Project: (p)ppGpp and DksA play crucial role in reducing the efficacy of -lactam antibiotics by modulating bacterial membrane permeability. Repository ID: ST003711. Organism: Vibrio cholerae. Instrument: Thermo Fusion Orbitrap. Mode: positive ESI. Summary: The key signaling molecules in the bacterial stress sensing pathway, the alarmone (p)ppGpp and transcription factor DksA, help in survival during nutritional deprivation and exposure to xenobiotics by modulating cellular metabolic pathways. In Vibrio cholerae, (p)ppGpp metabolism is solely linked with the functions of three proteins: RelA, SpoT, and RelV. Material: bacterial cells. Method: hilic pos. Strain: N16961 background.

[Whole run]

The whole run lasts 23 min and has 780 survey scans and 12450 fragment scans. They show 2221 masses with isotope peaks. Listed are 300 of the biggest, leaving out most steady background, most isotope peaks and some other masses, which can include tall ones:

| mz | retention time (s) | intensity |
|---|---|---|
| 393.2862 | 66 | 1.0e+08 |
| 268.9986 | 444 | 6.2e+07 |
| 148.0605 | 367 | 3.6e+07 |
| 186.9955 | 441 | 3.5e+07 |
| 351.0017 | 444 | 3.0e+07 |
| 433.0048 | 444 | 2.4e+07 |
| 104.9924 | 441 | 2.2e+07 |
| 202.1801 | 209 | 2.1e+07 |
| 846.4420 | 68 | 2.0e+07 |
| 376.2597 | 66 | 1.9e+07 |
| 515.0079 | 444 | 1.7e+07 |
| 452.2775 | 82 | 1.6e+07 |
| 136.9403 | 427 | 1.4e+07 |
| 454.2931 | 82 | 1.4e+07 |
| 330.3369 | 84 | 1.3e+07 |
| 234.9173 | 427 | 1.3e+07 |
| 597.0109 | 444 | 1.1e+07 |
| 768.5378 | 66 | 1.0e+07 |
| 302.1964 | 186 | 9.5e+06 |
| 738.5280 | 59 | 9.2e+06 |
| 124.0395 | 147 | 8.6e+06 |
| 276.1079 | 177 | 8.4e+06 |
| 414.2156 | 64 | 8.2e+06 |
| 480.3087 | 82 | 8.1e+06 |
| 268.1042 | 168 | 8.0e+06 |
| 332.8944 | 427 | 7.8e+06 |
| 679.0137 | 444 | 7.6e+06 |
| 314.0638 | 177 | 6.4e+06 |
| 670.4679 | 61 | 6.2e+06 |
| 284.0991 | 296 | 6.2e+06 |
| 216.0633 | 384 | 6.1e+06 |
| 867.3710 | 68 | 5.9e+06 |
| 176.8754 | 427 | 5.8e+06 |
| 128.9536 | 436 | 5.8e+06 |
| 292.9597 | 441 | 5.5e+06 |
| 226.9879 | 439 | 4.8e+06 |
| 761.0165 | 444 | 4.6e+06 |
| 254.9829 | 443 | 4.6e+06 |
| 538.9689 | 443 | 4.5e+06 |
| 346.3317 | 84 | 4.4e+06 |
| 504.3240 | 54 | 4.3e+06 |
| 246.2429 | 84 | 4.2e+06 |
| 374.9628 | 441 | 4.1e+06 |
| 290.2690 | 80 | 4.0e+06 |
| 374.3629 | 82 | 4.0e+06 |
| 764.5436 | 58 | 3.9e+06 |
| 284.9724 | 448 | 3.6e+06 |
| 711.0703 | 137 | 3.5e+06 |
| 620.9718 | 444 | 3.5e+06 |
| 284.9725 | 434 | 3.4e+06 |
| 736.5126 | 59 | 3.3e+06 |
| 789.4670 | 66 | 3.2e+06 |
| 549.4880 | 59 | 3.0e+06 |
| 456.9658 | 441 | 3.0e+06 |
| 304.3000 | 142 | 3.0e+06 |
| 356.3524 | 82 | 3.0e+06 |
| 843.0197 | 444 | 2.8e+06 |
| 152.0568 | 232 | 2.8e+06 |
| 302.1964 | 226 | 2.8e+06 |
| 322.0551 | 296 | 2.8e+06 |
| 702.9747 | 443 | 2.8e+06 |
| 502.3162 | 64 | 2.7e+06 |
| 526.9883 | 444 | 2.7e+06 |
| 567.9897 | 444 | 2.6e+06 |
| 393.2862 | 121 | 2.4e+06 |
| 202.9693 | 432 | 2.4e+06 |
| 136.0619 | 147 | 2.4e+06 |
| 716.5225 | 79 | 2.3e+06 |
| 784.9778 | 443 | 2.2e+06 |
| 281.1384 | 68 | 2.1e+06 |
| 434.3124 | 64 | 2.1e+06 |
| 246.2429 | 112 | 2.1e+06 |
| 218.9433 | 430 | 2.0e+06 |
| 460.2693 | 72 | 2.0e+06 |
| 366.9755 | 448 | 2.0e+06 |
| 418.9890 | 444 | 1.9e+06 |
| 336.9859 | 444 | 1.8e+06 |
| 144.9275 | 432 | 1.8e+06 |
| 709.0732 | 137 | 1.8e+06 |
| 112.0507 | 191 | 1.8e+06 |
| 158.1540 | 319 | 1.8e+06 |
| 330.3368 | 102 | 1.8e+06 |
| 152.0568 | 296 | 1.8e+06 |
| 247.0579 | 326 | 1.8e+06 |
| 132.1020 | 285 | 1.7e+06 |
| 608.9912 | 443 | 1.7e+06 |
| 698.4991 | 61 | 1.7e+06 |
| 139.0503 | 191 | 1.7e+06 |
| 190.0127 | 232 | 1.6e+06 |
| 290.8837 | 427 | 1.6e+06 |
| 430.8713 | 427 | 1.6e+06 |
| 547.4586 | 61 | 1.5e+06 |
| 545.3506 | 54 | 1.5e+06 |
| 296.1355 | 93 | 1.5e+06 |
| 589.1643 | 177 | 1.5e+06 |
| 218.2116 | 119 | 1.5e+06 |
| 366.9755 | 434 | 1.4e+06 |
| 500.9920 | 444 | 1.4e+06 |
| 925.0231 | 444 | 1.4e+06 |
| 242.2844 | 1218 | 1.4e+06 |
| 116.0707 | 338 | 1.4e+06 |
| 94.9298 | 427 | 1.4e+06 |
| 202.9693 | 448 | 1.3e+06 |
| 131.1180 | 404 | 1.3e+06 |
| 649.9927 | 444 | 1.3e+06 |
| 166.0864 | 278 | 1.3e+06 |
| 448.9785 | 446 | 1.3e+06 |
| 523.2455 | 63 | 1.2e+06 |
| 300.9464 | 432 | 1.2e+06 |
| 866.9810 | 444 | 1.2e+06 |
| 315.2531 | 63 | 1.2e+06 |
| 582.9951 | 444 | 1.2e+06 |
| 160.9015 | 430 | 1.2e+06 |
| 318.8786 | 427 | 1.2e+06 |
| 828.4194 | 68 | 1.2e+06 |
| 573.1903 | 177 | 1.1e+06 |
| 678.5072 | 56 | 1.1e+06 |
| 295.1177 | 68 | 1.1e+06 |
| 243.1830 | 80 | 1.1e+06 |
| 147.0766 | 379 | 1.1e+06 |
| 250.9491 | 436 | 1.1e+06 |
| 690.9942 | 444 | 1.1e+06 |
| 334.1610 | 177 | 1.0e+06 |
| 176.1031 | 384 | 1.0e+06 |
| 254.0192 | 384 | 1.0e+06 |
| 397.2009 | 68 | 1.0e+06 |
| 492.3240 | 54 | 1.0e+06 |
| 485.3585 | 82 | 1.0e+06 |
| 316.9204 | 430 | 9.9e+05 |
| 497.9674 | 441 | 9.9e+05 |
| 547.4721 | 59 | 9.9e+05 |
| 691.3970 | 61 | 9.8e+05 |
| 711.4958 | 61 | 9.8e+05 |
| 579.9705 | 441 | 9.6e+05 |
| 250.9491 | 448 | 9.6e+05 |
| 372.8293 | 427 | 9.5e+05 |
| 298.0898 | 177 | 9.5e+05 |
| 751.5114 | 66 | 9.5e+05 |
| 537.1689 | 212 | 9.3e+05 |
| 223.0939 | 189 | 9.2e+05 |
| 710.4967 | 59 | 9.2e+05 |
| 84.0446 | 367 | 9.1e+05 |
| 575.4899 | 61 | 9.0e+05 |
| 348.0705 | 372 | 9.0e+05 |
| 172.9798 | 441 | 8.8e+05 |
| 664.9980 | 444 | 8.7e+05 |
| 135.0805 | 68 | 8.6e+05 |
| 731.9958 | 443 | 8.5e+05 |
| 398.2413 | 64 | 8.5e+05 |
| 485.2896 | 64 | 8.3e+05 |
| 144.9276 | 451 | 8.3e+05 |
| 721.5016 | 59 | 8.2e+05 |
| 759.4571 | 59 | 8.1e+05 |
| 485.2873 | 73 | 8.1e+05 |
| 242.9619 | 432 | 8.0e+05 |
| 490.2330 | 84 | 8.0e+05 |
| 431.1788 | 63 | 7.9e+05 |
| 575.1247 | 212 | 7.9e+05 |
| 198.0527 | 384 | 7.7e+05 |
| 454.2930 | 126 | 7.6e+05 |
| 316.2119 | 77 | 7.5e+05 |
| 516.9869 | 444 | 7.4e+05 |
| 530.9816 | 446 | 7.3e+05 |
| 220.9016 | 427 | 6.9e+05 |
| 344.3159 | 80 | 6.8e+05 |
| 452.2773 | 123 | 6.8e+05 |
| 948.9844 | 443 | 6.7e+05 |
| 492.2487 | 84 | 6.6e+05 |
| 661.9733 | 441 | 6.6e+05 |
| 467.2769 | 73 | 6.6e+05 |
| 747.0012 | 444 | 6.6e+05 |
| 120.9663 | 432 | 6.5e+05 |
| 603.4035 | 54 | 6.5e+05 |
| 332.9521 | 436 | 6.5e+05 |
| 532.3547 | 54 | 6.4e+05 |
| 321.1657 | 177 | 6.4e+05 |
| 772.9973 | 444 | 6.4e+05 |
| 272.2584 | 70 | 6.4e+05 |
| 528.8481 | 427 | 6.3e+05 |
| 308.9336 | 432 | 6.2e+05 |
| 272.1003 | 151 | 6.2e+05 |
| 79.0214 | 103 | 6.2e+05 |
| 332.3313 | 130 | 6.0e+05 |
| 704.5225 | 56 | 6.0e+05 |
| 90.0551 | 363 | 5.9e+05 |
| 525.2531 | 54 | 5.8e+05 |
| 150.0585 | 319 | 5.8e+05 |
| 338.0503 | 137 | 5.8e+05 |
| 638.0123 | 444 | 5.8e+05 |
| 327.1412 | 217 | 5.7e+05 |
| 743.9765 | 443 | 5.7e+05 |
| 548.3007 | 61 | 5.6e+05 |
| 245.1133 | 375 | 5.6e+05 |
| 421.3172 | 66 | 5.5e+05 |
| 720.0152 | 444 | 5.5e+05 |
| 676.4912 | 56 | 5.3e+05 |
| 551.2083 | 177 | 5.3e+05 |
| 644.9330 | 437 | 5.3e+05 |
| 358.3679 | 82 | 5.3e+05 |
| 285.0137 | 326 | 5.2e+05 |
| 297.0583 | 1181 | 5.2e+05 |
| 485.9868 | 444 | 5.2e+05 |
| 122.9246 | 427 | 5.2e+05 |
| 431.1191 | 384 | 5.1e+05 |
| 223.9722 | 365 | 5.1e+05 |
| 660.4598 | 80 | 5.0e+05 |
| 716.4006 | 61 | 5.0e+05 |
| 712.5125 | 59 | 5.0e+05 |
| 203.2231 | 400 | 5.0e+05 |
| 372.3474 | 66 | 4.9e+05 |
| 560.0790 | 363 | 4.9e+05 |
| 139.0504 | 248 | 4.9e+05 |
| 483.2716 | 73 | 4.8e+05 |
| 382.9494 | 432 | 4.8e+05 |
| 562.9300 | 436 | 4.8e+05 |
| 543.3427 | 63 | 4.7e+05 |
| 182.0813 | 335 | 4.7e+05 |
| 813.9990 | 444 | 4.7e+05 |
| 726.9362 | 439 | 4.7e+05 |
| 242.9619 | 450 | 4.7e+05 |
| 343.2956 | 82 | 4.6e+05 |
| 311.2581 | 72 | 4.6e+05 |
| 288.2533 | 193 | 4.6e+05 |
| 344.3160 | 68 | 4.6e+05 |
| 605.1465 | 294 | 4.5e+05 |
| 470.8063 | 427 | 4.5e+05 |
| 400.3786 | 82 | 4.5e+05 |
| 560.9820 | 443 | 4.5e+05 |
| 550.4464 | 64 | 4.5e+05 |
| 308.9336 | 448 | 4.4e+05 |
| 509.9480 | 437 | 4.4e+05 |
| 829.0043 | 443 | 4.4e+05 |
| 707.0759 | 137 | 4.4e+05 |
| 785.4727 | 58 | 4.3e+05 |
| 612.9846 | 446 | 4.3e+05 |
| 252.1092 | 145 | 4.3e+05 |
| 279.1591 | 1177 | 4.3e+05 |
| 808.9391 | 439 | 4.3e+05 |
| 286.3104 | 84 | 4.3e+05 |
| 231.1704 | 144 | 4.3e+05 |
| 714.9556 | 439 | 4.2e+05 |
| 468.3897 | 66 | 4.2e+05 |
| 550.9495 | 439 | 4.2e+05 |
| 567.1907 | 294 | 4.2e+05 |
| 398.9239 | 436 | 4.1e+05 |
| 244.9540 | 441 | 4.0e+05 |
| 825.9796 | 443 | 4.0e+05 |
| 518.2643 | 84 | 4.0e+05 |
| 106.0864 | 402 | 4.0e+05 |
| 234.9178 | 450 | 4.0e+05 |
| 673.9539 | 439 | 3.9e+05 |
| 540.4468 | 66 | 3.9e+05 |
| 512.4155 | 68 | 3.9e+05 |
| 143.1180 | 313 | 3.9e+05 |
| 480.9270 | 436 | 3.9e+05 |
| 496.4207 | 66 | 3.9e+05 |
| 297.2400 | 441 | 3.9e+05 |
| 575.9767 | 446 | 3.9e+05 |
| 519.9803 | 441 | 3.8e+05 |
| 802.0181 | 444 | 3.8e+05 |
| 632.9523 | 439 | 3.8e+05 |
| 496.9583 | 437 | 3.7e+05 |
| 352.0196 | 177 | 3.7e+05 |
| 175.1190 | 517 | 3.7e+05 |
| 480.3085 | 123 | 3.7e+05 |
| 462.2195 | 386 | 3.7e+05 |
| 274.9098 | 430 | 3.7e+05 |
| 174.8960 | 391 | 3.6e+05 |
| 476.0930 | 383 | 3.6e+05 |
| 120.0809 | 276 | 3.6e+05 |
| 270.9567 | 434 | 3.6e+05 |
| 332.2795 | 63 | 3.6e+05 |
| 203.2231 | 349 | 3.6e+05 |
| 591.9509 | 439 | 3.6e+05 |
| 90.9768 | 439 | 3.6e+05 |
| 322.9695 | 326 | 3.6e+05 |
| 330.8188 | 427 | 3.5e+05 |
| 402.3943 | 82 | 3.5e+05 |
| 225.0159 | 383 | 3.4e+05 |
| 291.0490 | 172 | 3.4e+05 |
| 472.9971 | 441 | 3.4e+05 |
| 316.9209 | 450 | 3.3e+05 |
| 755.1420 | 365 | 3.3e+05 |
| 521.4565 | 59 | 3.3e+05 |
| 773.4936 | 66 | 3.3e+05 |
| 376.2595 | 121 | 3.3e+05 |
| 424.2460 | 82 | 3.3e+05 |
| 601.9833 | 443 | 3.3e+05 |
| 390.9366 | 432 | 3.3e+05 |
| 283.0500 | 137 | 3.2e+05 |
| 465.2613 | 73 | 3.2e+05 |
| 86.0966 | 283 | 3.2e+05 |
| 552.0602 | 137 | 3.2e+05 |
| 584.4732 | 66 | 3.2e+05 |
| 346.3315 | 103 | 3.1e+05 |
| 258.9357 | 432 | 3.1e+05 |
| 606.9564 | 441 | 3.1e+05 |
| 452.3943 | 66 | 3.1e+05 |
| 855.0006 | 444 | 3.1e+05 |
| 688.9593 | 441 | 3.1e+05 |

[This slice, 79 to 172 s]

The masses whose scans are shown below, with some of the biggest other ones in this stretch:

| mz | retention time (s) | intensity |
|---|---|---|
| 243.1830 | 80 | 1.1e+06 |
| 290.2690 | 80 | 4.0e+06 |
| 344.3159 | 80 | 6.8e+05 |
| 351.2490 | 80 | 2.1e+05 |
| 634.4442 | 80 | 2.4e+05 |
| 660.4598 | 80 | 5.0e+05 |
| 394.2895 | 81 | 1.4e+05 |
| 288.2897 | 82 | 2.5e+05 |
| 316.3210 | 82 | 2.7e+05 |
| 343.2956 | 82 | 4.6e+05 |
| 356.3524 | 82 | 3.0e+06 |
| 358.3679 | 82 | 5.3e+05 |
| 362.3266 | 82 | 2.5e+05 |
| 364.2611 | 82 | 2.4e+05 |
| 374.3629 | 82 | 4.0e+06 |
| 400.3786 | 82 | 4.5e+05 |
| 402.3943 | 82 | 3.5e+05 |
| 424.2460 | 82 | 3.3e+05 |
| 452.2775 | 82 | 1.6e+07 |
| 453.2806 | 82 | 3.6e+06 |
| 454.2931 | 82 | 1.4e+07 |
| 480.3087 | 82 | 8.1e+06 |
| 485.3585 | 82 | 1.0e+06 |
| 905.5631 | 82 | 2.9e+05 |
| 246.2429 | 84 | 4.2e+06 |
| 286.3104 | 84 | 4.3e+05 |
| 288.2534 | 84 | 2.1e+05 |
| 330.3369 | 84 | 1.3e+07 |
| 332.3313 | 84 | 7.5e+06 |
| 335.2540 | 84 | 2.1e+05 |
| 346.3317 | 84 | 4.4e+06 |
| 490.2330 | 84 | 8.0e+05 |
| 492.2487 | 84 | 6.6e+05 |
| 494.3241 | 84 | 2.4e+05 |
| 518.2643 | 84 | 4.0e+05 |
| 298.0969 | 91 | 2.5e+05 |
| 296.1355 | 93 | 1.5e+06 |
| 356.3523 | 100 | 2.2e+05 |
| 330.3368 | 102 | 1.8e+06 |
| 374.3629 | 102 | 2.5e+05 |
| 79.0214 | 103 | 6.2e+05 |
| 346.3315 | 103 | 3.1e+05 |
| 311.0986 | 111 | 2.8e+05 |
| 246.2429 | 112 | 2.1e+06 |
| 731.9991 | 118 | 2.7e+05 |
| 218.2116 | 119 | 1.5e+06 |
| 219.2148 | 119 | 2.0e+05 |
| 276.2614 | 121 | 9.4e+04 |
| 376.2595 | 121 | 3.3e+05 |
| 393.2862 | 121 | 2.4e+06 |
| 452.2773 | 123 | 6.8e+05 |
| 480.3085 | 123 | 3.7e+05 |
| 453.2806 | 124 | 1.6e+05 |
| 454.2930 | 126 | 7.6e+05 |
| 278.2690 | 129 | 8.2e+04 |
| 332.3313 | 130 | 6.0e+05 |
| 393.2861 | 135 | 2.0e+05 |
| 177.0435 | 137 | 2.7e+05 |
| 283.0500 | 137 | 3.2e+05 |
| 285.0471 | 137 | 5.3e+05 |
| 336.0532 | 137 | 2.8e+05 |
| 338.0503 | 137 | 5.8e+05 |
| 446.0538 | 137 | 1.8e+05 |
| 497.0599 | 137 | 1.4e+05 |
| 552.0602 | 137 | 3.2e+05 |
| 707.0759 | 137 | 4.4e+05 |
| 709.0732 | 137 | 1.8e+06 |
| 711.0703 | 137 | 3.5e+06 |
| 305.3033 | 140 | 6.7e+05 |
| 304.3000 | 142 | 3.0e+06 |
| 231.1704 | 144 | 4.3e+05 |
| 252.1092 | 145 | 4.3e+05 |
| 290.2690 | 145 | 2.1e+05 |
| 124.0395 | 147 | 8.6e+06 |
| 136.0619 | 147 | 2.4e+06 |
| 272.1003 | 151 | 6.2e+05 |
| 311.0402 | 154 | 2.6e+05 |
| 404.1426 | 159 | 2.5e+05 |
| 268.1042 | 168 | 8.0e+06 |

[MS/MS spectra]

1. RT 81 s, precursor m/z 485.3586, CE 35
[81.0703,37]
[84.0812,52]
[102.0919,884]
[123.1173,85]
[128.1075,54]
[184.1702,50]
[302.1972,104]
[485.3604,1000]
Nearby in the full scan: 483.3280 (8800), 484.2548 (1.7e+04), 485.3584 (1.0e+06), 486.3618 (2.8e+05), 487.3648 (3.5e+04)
The ion is C26H49N2O6+. Likely class: Piperidines.

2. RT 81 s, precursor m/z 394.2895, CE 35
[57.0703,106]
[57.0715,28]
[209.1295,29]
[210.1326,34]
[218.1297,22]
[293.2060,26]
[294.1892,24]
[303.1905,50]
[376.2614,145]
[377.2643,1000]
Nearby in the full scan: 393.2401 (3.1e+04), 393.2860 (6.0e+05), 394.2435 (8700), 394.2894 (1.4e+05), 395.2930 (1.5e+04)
Precursor loses NH3 to 377.2643. Ion formula probably C21H37N4O3+. The selected precursor is its M+1 isotope peak.

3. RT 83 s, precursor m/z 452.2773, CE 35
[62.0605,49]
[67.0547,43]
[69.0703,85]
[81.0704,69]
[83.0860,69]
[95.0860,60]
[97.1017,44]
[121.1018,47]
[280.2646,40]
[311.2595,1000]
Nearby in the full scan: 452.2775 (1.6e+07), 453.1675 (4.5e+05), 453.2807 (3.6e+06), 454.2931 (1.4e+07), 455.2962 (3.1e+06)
Fragment formulas: 311.2595 C19H35O3+, 95.0860 C7H11+, 83.0860 C6H11+, 81.0704 C6H9+, 69.0703 C5H9+, 62.0605 C2H8NO+. LPE 16:1, C21H42NO7P, [M+H]+; lysophosphatidylethanolamine by its class-specific fragments.

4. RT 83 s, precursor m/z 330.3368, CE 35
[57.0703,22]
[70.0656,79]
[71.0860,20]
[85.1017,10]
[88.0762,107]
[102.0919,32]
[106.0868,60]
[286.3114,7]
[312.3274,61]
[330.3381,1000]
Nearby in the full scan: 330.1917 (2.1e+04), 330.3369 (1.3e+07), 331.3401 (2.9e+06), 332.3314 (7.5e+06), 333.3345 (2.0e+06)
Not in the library, but it fragments like Lauryldiethanolamine (CCCCCCCCCCCCN(CCO)CCO) offset by +56.0626 = +C4H8. That gives C20H43NO2 ([M+H]+). Likely change: C4H8 more (longer chain).

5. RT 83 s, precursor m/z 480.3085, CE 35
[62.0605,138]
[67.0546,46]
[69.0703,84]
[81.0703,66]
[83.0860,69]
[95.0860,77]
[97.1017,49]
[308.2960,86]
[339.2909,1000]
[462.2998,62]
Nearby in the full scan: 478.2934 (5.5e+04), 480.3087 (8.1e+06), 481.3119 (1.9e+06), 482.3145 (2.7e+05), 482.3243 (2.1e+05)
LPE 18:1, C23H46NO7P, [M+H]+; lysophosphatidylethanolamine by its class-specific fragments.

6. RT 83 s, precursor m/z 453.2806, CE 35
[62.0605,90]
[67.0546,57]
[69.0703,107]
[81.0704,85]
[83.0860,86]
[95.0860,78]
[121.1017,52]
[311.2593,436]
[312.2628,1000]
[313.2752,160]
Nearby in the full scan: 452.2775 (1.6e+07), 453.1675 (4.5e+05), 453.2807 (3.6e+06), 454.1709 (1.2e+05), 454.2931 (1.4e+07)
Precursor loses C2H8NO4P to 312.2628. The ion is C21H43NO7P+. The selected precursor is its M+1 isotope peak.

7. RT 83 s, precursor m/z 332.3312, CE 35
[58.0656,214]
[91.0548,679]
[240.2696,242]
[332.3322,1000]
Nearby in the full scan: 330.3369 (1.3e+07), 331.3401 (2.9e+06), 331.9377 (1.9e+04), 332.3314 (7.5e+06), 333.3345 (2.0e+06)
Fragments: 240.2696 C16H34N+, 91.0548 C7H7+, 58.0656 C3H8N+. [M]+ of C23H42N: Benzyl-dimethyl-tetradecylammonium, CCCCCCCCCCCCCC[N+](C)(C)Cc1ccccc1, or an isomer much like it. Likely class: Benzene and substituted derivatives.

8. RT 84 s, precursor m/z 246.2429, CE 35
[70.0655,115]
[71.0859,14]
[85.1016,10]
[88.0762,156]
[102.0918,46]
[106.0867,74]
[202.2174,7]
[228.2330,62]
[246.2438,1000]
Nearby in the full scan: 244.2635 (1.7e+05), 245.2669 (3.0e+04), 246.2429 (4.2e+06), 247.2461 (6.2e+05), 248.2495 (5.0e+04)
The ion is C14H32NO2+.

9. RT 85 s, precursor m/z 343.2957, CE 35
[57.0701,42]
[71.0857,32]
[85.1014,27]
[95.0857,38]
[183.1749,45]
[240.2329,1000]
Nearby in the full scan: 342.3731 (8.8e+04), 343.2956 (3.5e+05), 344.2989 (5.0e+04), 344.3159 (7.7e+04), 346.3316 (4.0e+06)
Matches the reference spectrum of Lauramidopropyl betaine. Formula C19H38N2O3, ion [M+H]+, structure CCCCCCCCCCCC(=O)NCCC[N+](C)(C)CC(=O)[O-]. Chain, branch and double-bond positions are not determined. (Carboxylic acids and derivatives)

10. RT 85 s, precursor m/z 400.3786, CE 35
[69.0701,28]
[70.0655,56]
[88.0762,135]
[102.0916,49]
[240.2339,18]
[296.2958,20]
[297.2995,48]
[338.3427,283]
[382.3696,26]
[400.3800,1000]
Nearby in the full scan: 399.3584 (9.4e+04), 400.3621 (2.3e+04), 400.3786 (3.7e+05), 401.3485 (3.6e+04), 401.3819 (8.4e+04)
Assigned product ions: 338.3427 C22H44NO+, 88.0762 C4H10NO+, 70.0655 C4H8N+. C24H50NO3+; most likely C24H49NO3 as [M+H]+. No structure assigned. Likely class: Organonitrogen compounds.
Candidates, with the chance of each: CCCCCCCCC=CCCCCCCCCN(CCO)CCOCCO as [M+H]+, p=0.34; tris(2-hydroxyethyl)-[(Z)-octadec-9-enyl]azanium, CCCCCCCCC=CCCCCCCCC[N+](CCO)(CCO)CCO as [M]+, p=0.04; other, p=0.62

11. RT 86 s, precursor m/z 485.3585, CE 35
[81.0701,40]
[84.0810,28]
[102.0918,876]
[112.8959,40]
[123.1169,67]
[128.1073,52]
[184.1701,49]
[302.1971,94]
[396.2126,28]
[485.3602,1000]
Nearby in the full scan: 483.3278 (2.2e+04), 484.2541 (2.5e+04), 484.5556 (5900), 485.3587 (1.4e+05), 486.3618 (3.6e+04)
Assigned product ions: 302.1971 C15H28NO5+, 123.1169 C9H15+, 102.0918 C5H12NO+. Likely CC1(C)CC(OC(=O)CCC(=O)OC2CC(C)(C)N(CCO)C(C)(C)C2)CC(C)(C)N1CCO (C26H48N2O6, [M+H]+). Likely class: Piperidines.
Candidates for C26H48N2O6 [M+H]+, with the chance of each: CC1(C)CC(OC(=O)CCC(=O)OC2CC(C)(C)N(CCO)C(C)(C)C2)CC(C)(C)N1CCO, p=0.71; CCON1C(C)(C)CC(OC(=O)CCC(=O)OC2CC(C)(C)N(OCC)C(C)(C)C2)CC1(C)C, p=0.04; other, p=0.25

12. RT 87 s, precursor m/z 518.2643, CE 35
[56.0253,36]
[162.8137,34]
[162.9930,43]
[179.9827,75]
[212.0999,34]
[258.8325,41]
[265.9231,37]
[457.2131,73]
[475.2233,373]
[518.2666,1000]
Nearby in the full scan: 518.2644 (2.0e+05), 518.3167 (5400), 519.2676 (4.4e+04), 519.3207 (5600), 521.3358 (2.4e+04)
[M+K]+ of LPE 18:1, C23H46NO7P. Another ion of the same compound would help confirm this.

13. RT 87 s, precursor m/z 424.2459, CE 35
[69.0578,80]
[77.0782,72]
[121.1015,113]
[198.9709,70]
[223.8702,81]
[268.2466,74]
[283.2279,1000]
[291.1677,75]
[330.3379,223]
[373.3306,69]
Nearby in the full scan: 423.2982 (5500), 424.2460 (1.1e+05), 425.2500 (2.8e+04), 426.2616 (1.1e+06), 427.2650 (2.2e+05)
Lipid: LPE 14:1 (C19H38NO7P, [M+H]+).

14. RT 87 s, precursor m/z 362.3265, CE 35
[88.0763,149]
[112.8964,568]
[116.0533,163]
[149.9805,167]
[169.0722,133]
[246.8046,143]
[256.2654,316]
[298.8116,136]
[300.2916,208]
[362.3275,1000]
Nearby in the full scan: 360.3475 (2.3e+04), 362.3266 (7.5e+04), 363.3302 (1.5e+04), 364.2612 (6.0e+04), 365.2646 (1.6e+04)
The ion is C20H44NO4+. Another ion of the same compound would help confirm this.

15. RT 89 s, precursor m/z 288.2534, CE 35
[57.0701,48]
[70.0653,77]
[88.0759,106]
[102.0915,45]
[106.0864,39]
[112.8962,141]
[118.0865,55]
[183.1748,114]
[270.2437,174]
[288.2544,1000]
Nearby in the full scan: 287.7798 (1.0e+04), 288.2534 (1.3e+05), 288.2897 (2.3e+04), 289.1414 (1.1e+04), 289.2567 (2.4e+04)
Assigned ions: 270.2437 C16H32NO2+, 183.1748 C12H23O+. The ion is C16H34NO3+.

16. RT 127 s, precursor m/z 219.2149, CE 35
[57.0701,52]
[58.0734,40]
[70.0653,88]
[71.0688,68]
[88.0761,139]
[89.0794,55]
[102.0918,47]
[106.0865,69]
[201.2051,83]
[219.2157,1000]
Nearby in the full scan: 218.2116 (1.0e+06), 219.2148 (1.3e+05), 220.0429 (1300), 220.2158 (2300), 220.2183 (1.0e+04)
Precursor loses H2O to 201.2051. Tentatively 2-[2-hydroxyethyl(octyl)amino]ethanol, CCCCCCCCN(CCO)CCO (C12H27NO2, [M+H]+). Likely class: Organonitrogen compounds. The selected precursor is its M+1 isotope peak.

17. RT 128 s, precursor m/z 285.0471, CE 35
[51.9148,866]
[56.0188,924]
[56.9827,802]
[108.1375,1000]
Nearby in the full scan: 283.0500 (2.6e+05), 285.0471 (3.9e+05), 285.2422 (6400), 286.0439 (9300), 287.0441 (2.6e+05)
Ion formula probably C10H13N4O2S2+. This scan alone may not settle the call. Much of the strong signal is not assigned to this ion.

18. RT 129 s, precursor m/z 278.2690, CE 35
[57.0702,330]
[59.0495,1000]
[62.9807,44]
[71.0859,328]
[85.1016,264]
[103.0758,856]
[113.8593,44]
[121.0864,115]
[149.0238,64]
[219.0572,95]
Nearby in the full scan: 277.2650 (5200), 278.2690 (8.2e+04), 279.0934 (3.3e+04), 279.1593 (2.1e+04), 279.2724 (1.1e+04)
[M+NH4]+ of C15H32O3; a weak lead is 1-[2-(2-methoxyethoxy)ethoxy]decane, CCCCCCCCCCOCCOCCOC or something close to it. Likely class: Organooxygen compounds.

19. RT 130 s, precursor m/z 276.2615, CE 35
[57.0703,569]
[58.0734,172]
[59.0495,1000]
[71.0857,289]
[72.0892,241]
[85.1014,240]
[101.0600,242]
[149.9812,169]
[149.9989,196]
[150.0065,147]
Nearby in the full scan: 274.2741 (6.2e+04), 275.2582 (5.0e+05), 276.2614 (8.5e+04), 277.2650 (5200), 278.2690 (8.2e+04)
C16H35O3+; most likely C16H34O3 as [M+H]+. No structure assigned. The selected precursor is its M+1 isotope peak.

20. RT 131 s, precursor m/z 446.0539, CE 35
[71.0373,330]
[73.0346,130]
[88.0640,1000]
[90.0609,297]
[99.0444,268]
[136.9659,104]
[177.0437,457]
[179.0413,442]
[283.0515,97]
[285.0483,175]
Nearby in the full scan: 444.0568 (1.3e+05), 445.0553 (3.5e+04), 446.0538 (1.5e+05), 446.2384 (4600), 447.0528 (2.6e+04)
Unassigned.

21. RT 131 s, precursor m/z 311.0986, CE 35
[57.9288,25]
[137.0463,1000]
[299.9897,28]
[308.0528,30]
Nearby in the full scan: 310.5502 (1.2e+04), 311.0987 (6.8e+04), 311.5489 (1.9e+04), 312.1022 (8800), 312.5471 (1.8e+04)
Ion formula probably C12H15N4O6+.
Candidates for C12H14N4O6 [M+H]+, with the chance of each: O=C(O)CCC1OC(n2cnc3c(=O)[nH]cnc32)C(O)C1O, p=0.15; CC(=O)OCC1OC(n2cnc3c(=O)[nH]cnc32)C(O)C1O, p=0.08; CC(=O)C(O)C1OC(n2cnc3c(=O)[nH]cnc32)C(O)C1O, p=0.04; other, p=0.73

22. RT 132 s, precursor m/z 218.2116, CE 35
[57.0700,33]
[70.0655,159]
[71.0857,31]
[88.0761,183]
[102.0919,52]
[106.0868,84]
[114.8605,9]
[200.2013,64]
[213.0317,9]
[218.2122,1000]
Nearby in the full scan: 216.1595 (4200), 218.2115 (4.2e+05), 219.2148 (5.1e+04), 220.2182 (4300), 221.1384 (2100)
Precursor loses H2O to 200.2013. Tentatively 2-[2-hydroxyethyl(octyl)amino]ethanol, CCCCCCCCN(CCO)CCO (C12H27NO2, [M+H]+). Likely class: Organonitrogen compounds.
Candidates, with the chance of each: 2-[2-hydroxyethyl(octyl)amino]ethanol, CCCCCCCCN(CCO)CCO as [M+H]+, p=0.60; Dodecanoic acid, CCCCCCCCCCCC(=O)O as [M+NH4]+, p=0.07; other, p=0.33

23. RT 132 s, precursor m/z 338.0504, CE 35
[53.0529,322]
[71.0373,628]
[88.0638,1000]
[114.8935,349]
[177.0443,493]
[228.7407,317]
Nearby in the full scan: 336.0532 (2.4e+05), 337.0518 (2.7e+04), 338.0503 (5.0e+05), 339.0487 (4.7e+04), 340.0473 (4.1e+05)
Likely inorganic or metal-containing ion. This scan alone may not settle the call.

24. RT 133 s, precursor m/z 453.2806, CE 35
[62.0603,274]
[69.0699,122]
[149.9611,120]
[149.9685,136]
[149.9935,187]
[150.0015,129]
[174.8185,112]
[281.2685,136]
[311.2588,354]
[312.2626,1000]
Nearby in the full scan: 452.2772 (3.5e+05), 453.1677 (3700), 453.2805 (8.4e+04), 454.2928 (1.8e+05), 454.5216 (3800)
Precursor loses C2H8NO4P to 312.2626. The ion is C21H43NO7P+. The selected precursor is its M+1 isotope peak.

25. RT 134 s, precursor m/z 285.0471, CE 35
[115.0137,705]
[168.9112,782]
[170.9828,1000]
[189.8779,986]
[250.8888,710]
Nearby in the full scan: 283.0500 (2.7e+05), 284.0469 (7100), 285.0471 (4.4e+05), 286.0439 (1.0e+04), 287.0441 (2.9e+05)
Likely inorganic or metal-containing ion.

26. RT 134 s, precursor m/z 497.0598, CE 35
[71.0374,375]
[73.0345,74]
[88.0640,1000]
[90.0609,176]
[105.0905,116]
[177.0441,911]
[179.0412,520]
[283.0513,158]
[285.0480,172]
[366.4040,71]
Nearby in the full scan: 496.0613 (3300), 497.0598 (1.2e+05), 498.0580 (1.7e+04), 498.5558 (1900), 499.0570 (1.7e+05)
No confident match or formula.

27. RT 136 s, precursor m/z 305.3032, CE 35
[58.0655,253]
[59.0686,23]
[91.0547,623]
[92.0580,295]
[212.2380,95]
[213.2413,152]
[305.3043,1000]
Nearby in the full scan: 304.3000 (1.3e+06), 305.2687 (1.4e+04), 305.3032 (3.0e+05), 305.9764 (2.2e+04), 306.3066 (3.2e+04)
The ion is C21H38N+. Likely class: Benzene and substituted derivatives. The selected precursor is its M+1 isotope peak.

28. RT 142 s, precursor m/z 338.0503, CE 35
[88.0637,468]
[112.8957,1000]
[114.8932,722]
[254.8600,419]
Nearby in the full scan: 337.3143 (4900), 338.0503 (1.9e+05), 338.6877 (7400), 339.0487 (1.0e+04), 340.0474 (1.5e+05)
Likely inorganic or metal-containing ion.

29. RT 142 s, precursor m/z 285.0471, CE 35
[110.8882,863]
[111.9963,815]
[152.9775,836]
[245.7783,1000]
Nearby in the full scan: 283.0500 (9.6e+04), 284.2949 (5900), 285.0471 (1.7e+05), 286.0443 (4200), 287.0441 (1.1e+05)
Likely inorganic or metal-containing ion.

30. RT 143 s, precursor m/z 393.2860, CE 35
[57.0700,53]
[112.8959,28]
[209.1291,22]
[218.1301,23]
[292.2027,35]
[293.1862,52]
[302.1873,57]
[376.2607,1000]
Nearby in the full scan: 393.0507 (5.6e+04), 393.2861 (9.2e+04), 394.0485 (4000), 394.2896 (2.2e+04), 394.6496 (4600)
Precursor loses NH3 to 376.2607. Fragment formulas: 376.2607 C21H34N3O3+, 293.1862 C16H25N2O3+, 57.0700 C4H9+. Tentatively CC(C)(C)C(=O)Nc1cc(NC(=O)C(C)(C)C)cc(NC(=O)C(C)(C)C)c1 (C21H33N3O3, [M+NH4]+). Likely class: Benzene and substituted derivatives.
Candidates for C21H33N3O3 [M+NH4]+, with the chance of each: CC(C)(C)C(=O)Nc1cc(NC(=O)C(C)(C)C)cc(NC(=O)C(C)(C)C)c1, p=0.64; N-[3,5-bis(2-methylbutanoylamino)phenyl]-2-methylbutanamide, CCC(C)C(=O)Nc1cc(NC(=O)C(C)CC)cc(NC(=O)C(C)CC)c1, p=0.05; other, p=0.31

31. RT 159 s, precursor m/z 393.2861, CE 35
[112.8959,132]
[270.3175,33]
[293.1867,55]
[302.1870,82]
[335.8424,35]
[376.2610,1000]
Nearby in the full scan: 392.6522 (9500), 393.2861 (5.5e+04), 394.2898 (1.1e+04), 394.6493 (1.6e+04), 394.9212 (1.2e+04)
Precursor loses NH3 to 376.2610. [M+NH4]+ of C21H33N3O3; a weak lead is CC(C)(C)C(=O)Nc1cc(NC(=O)C(C)(C)C)cc(NC(=O)C(C)(C)C)c1 or something close to it. Likely class: Benzene and substituted derivatives.
Candidates for C21H33N3O3 [M+NH4]+, with the chance of each: CC(C)(C)C(=O)Nc1cc(NC(=O)C(C)(C)C)cc(NC(=O)C(C)(C)C)c1, p=0.36; other, p=0.64

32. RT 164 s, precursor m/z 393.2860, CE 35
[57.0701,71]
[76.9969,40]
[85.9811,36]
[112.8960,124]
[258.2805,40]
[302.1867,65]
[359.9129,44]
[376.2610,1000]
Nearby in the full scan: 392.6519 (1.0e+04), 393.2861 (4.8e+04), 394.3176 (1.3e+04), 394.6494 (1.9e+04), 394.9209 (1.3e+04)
Precursor loses NH3 to 376.2610. Fragments: 376.2610 C21H34N3O3+, 57.0701 C4H9+. [M+NH4]+ of C21H33N3O3; a weak lead is CC(C)(C)C(=O)Nc1cc(NC(=O)C(C)(C)C)cc(NC(=O)C(C)(C)C)c1 or something close to it. Likely class: Benzene and substituted derivatives.
Candidates for C21H33N3O3 [M+NH4]+, with the chance of each: CC(C)(C)C(=O)Nc1cc(NC(=O)C(C)(C)C)cc(NC(=O)C(C)(C)C)c1, p=0.36; other, p=0.64

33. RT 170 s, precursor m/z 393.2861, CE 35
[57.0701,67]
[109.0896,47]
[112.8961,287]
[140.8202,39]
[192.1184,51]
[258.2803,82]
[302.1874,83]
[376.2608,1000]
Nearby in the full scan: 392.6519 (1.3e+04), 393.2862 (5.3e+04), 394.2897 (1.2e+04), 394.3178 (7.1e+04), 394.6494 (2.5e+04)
Precursor loses NH3 to 376.2608. [M+NH4]+ of C21H33N3O3; a weak lead is CC(C)(C)C(=O)Nc1cc(NC(=O)C(C)(C)C)cc(NC(=O)C(C)(C)C)c1 or something close to it. Likely class: Benzene and substituted derivatives.
Candidates for C21H33N3O3 [M+NH4]+, with the chance of each: CC(C)(C)C(=O)Nc1cc(NC(=O)C(C)(C)C)cc(NC(=O)C(C)(C)C)c1, p=0.36; other, p=0.64

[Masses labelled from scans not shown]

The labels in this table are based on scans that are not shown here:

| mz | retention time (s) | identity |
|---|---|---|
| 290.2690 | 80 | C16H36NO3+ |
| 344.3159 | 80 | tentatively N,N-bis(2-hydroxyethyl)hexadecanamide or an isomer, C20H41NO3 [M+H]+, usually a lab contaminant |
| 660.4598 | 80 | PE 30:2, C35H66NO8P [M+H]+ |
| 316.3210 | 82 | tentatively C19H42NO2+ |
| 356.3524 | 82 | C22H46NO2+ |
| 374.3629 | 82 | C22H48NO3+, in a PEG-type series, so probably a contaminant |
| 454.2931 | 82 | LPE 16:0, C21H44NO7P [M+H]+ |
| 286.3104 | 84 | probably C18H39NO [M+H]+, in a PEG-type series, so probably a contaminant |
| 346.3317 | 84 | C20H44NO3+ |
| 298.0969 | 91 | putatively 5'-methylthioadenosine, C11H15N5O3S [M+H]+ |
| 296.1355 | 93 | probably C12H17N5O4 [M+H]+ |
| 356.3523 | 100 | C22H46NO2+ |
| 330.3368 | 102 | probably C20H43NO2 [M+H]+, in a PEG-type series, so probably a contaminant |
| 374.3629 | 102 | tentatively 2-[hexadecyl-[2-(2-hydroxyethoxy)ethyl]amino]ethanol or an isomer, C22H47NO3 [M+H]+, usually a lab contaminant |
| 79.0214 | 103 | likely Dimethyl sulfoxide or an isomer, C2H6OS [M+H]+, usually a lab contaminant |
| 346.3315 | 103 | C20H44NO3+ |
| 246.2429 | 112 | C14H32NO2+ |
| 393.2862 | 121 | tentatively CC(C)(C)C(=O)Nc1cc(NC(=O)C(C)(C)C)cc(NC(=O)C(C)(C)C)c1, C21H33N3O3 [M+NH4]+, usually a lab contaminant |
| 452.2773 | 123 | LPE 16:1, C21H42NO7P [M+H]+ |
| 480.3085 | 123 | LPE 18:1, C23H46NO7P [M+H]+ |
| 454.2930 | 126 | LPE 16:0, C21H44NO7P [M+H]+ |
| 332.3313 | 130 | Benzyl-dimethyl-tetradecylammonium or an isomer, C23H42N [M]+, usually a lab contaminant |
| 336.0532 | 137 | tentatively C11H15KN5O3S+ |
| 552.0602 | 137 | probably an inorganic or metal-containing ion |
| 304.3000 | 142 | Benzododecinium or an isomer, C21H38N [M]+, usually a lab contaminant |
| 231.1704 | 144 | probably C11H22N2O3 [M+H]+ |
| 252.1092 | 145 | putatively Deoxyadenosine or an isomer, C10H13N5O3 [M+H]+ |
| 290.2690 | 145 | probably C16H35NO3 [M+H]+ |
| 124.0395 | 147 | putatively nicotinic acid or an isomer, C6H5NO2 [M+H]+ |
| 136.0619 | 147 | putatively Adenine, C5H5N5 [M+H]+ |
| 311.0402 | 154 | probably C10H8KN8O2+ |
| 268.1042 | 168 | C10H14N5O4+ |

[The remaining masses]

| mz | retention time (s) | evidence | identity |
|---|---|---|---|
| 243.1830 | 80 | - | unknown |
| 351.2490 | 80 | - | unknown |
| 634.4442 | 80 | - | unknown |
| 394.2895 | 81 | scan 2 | perhaps an isotope peak of C21H37N4O3+ |
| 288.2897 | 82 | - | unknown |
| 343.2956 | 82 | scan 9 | putatively Lauramidopropyl betaine or an isomer, C19H38N2O3 [M+H]+, usually a lab contaminant |
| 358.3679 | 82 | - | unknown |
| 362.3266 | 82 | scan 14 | probably C20H44NO4+ |
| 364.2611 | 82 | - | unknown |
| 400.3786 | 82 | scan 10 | probably C24H49NO3 [M+H]+ |
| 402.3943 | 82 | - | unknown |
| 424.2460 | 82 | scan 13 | LPE 14:1, C19H38NO7P [M+H]+ |
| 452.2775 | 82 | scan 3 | LPE 16:1, C21H42NO7P [M+H]+ |
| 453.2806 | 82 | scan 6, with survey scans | probably an isotope peak of 452.2775 |
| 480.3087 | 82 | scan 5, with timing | probably [M+H]+ of the molecule that gives 518.2643 (likely LPE 18:1) |
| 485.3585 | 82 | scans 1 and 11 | likely CC1(C)CC(OC(=O)CCC(=O)OC2CC(C)(C)N(CCO)C(C)(C)C2)CC(C)(C)N1CCO, C26H48N2O6 [M+H]+, usually a lab contaminant |
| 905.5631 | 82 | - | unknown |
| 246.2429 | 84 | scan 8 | C14H32NO2+ |
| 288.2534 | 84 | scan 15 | C16H34NO3+ |
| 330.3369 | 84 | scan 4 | probably C20H43NO2 [M+H]+, in a PEG-type series, so probably a contaminant |
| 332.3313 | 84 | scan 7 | Benzyl-dimethyl-tetradecylammonium or an isomer, C23H42N [M]+, usually a lab contaminant |
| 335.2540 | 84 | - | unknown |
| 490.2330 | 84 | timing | probably [M+K]+ of the molecule that gives 452.2775 (LPE 16:1) |
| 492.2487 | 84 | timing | probably [M+K]+ of the molecule that gives 454.2931 (LPE 16:0) |
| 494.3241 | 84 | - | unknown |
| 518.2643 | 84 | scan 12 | likely LPE 18:1, C23H46NO7P [M+K]+ |
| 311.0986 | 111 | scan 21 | tentatively C12H15N4O6+ |
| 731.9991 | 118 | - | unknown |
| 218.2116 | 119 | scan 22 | tentatively 2-[2-hydroxyethyl(octyl)amino]ethanol, C12H27NO2 [M+H]+, usually a lab contaminant |
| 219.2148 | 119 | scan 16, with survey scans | probably an isotope peak of 218.2116 |
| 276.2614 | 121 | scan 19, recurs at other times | perhaps an isotope peak of C16H35O3+ (perhaps background, or a peak's tail) |
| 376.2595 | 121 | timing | probably [M+H]+ of the molecule that gives 393.2862 (C21H33N3O3), usually a lab contaminant |
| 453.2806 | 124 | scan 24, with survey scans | probably an isotope peak of 452.2773 |
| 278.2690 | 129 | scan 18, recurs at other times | tentatively 1-[2-(2-methoxyethoxy)ethoxy]decane or an isomer, C15H32O3 [M+NH4]+, usually a lab contaminant (perhaps background, or a peak's tail) |
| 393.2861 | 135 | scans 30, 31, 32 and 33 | tentatively CC(C)(C)C(=O)Nc1cc(NC(=O)C(C)(C)C)cc(NC(=O)C(C)(C)C)c1, C21H33N3O3 [M+NH4]+, usually a lab contaminant |
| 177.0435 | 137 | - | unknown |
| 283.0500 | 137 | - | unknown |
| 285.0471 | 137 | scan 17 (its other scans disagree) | tentatively C10H13N4O2S2+ (the spectrum may be mixed) |
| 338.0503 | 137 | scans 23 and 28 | probably an inorganic or metal-containing ion |
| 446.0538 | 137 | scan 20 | unknown |
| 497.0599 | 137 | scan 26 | unknown |
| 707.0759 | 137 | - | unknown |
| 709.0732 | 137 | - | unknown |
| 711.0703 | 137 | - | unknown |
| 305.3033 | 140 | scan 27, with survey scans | probably an isotope peak of 304.3000 |
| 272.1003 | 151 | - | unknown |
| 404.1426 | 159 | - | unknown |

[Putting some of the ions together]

- At 82 s, 2 masses probably come from one molecule, LPE 16:1 (C21H42NO7P): 452.2775 [M+H]+ and 490.2330 [M+K]+.
- At 82 s, 2 masses probably come from one molecule, LPE 16:0 (C21H44NO7P): 454.2931 [M+H]+ and 492.2487 [M+K]+.
- At 84 s, 2 masses probably come from one molecule, likely LPE 18:1 (C23H46NO7P): 518.2643 [M+K]+ and 480.3087 [M+H]+.
- At 121 s, 2 masses probably come from one molecule, tentatively CC(C)(C)C(=O)Nc1cc(NC(=O)C(C)(C)C)cc(NC(=O)C(C)(C)C)c1 (C21H33N3O3), usually a lab contaminant: 393.2862 [M+NH4]+ and 376.2595 [M+H]+.